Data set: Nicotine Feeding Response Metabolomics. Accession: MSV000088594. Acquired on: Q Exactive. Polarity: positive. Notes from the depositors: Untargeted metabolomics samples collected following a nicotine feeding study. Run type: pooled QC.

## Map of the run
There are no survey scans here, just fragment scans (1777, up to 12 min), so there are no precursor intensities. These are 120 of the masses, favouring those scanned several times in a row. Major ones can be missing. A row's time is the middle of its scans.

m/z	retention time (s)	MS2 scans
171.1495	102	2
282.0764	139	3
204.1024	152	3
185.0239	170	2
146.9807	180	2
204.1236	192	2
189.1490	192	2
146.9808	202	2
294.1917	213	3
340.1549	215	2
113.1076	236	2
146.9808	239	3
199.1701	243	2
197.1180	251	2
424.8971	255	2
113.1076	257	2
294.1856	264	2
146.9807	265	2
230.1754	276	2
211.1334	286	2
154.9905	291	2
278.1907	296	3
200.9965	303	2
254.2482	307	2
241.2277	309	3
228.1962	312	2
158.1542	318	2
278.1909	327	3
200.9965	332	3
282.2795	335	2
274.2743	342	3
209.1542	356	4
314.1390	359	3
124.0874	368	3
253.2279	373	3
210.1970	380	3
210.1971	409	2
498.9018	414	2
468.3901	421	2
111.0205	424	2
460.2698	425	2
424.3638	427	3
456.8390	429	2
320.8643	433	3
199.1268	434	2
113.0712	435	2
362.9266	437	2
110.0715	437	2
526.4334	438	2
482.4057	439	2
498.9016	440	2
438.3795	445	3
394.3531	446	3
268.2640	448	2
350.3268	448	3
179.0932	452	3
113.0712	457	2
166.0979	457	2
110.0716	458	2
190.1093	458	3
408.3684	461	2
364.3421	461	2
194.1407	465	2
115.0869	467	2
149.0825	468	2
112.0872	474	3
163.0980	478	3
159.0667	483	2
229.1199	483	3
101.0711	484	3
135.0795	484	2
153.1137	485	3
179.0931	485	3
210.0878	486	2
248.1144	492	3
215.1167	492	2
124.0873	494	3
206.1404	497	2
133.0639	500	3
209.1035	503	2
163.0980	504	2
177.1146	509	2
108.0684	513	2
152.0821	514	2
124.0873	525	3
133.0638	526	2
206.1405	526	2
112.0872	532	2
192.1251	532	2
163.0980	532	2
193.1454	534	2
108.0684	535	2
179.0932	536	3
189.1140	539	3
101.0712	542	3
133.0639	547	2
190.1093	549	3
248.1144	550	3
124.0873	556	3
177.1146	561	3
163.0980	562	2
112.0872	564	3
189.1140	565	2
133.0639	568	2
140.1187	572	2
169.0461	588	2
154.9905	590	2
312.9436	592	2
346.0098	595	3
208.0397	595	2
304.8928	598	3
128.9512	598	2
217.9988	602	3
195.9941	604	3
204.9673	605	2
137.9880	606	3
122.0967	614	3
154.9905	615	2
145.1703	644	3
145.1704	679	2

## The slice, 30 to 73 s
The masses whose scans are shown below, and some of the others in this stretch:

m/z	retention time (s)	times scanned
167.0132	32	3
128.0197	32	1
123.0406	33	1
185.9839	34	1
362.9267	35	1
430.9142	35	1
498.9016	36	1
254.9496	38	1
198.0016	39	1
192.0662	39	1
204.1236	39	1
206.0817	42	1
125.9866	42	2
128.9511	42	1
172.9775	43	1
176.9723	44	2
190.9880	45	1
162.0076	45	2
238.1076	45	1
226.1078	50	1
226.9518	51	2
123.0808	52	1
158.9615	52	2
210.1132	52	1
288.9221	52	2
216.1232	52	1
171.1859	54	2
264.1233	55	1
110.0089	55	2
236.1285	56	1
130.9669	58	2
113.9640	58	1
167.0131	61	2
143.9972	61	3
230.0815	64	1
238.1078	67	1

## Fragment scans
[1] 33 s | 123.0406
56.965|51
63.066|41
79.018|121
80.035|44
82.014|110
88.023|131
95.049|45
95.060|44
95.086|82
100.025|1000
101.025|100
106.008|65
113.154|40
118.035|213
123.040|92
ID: Probably not a sample metabolite as such: magnesium adduct ion, MgC4H7N2O+. Confidence 0.60.

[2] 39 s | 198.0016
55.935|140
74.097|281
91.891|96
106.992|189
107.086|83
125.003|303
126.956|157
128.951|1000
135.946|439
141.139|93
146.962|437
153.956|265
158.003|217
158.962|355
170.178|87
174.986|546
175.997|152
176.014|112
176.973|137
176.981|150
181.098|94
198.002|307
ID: No confident match or formula.

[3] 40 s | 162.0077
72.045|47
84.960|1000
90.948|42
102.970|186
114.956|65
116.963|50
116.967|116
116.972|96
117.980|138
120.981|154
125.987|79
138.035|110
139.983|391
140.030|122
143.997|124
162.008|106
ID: Likely inorganic or metal-containing ion. Confidence 0.80.

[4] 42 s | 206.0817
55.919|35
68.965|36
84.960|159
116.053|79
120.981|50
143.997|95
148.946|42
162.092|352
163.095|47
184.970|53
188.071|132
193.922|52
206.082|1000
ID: Ion formula probably C11H12NO3+.

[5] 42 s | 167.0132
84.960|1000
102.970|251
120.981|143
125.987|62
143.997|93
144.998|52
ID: Likely inorganic or metal-containing ion. Confidence 0.80.

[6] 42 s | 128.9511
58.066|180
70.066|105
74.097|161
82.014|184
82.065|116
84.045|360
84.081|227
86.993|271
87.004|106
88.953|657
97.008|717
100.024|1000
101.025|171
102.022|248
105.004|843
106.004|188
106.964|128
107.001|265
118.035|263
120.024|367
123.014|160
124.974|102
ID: No annotation.

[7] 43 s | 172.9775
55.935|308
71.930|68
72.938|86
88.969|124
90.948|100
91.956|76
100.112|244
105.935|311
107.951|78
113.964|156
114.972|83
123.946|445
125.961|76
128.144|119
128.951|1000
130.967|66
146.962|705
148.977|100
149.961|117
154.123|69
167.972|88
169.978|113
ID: Likely inorganic or metal-containing ion. Confidence 0.80.

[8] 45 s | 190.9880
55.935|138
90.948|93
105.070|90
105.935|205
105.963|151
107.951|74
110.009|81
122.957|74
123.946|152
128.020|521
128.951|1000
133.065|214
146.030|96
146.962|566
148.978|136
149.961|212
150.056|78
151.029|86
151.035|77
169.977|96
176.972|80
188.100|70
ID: Likely inorganic or metal-containing ion. Confidence 0.80.

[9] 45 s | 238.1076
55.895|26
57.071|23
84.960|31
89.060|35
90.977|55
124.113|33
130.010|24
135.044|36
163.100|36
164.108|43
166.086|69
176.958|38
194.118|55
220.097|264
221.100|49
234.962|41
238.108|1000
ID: Ion C12H16NO4+, likely [M+H]+ of C12H15NO4; structure open. Confidence 0.78.
Fragment ions:
89.060: C4H9O2+
124.113: C8H14N+
135.044: C8H7O2+
163.100: C10H13NO+•
164.108: C10H14NO+ (C2H2O3 lost)
166.086: C9H12NO2+ (C3H4O2 lost)
194.118: C11H16NO2+ (CO2 lost)
220.097: C12H14NO3+ (H2O lost)
238.108: C12H16NO4+ (precursor)

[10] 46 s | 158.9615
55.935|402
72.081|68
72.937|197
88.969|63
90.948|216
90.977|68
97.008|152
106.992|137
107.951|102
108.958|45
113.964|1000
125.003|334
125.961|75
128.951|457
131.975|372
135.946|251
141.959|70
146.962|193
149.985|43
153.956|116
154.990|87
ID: Likely salt cluster ion. Confidence 0.80.

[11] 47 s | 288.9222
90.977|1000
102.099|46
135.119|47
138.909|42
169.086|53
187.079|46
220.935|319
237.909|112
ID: Likely inorganic or metal-containing ion. Confidence 0.80.

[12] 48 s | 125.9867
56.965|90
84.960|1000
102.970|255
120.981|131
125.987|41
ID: Probably not a sample metabolite as such: calcium adduct ion, CaC3H4NO2+. Confidence 0.65.

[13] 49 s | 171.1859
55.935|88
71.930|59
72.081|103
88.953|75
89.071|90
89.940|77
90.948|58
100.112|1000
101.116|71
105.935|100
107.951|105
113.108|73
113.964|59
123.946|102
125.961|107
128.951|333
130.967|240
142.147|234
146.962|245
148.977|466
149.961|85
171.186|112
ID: Ion C10H23N2+, likely [M+H]+ of C10H22N2; structure open. Some main peaks are unassigned, so the spectrum may be mixed.

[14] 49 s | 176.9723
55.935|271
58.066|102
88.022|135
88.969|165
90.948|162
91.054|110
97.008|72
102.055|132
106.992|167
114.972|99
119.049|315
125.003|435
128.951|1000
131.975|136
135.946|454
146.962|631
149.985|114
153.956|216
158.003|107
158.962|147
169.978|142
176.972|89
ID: Likely inorganic or metal-containing ion. Confidence 0.80.

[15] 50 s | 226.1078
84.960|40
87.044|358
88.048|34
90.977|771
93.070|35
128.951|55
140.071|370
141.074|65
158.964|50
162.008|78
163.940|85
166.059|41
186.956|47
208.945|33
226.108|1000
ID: Small ions: 140.071 C7H10NO2+, 87.044 C4H7O2+.

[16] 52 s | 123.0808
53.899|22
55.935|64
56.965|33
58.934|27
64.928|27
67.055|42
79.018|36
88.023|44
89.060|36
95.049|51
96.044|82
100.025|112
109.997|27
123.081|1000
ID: Ion formula probably C8H11O+.

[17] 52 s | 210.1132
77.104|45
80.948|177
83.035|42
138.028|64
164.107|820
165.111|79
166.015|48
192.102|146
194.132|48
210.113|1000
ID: The ion is C11H16NO3+. A better scan would help confirm this. Confidence 0.90.
Fragment ions:
164.107: C10H14NO+ (CH2O2 lost)
192.102: C11H14NO2+ (H2O lost)
210.113: C11H16NO3+ (precursor)

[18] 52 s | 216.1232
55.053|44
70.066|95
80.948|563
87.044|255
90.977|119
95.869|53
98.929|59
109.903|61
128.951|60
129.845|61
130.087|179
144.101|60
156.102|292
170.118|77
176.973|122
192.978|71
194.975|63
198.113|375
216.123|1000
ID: Ion C10H18NO4+, likely [M+H]+ of C10H17NO4; structure open. Confidence 0.87.
Fragment ions:
55.053: C4H7+
70.066: C4H8N+
87.044: C4H7O2+
130.087: C6H12NO2+ (C4H6O2 lost)
156.102: C8H14NO2+ (C2H4O2 lost)
170.118: C9H16NO2+ (CH2O2 lost)
198.113: C10H16NO3+ (H2O lost)
216.123: C10H18NO4+ (precursor)

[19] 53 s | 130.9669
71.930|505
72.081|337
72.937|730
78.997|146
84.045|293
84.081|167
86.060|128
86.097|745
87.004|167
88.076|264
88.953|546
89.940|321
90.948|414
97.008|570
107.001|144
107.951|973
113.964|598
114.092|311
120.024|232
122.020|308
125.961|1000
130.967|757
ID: Probably not a sample metabolite as such: iron adduct ion, FeC2H5NO2+. Confidence 0.97.

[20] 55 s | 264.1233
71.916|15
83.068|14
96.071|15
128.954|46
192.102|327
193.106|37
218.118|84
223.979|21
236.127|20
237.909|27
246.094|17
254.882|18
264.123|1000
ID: Losses from the precursor: CH2O2 to 218.118. Formula candidates: C14H18NO4+ 0.75. If right, neutral C14H17NO4, [M+H]+. Assuming C14H18NO4+: peaks explained: 218.118 C13H16NO2+, 192.102 C11H14NO2+.

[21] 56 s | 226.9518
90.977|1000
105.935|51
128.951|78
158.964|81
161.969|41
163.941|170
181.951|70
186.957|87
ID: Likely salt cluster ion. Confidence 0.80.

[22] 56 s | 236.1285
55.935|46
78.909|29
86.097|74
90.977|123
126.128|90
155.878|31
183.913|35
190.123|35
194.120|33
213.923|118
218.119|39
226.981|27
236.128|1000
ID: Ion formula probably C13H18NO3+. A better scan would help confirm this.

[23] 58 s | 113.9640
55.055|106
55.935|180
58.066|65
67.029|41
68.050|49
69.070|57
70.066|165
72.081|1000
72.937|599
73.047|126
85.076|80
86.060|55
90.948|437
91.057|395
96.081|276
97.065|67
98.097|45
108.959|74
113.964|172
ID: Probably not a sample metabolite as such: iron adduct ion, FeC2H4NO+. A better scan would help confirm this. Confidence 0.95.

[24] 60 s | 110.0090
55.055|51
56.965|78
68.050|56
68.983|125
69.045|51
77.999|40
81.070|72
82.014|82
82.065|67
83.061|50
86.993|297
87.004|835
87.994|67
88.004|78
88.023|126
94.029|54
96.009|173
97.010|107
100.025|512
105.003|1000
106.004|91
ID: Probably not a sample metabolite as such: magnesium adduct ion, MgC3H4NO2+. Confidence 0.94.

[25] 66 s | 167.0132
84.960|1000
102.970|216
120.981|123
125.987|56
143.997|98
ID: Likely inorganic or metal-containing ion. Confidence 0.80.

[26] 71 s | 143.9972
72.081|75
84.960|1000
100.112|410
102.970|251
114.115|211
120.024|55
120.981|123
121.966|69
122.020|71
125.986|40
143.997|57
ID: No annotation.

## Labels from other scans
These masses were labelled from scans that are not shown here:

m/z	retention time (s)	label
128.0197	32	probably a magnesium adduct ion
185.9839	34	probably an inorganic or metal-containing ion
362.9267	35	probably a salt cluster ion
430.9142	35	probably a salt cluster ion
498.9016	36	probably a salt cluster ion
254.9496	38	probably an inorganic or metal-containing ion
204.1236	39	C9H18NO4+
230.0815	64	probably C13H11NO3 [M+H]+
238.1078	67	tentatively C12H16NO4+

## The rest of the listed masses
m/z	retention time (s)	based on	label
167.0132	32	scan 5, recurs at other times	probably an inorganic or metal-containing ion (perhaps background, or a peak's tail)
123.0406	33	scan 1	probably a magnesium adduct ion
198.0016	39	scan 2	unknown
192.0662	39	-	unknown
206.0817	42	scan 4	tentatively C11H12NO3+
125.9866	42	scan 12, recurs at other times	probably a calcium adduct ion (perhaps background, or a peak's tail)
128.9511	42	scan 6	unknown
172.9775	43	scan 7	probably an inorganic or metal-containing ion
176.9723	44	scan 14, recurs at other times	probably an inorganic or metal-containing ion (perhaps background, or a peak's tail)
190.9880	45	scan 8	probably an inorganic or metal-containing ion
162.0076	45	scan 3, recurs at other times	probably an inorganic or metal-containing ion (perhaps background, or a peak's tail)
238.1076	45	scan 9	probably C12H15NO4 [M+H]+
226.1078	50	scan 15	unknown
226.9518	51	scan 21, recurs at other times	probably a salt cluster ion (perhaps background, or a peak's tail)
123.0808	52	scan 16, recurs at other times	tentatively C8H11O+ (perhaps background, or a peak's tail)
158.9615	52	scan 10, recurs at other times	probably a salt cluster ion (perhaps background, or a peak's tail)
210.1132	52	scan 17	probably C11H16NO3+
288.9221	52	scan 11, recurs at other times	probably an inorganic or metal-containing ion (perhaps background, or a peak's tail)
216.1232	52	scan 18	probably C10H17NO4 [M+H]+
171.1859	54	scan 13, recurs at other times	probably C10H22N2 [M+H]+ (the spectrum may be mixed) (perhaps background, or a peak's tail)
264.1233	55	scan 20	unknown
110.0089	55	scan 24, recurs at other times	probably a magnesium adduct ion (perhaps background, or a peak's tail)
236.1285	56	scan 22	tentatively C13H18NO3+
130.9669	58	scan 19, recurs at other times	probably an iron adduct ion (perhaps background, or a peak's tail)
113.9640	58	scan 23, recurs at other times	probably an iron adduct ion (perhaps background, or a peak's tail)
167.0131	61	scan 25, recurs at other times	probably an inorganic or metal-containing ion (perhaps background, or a peak's tail)
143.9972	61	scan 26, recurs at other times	unknown (perhaps background, or a peak's tail)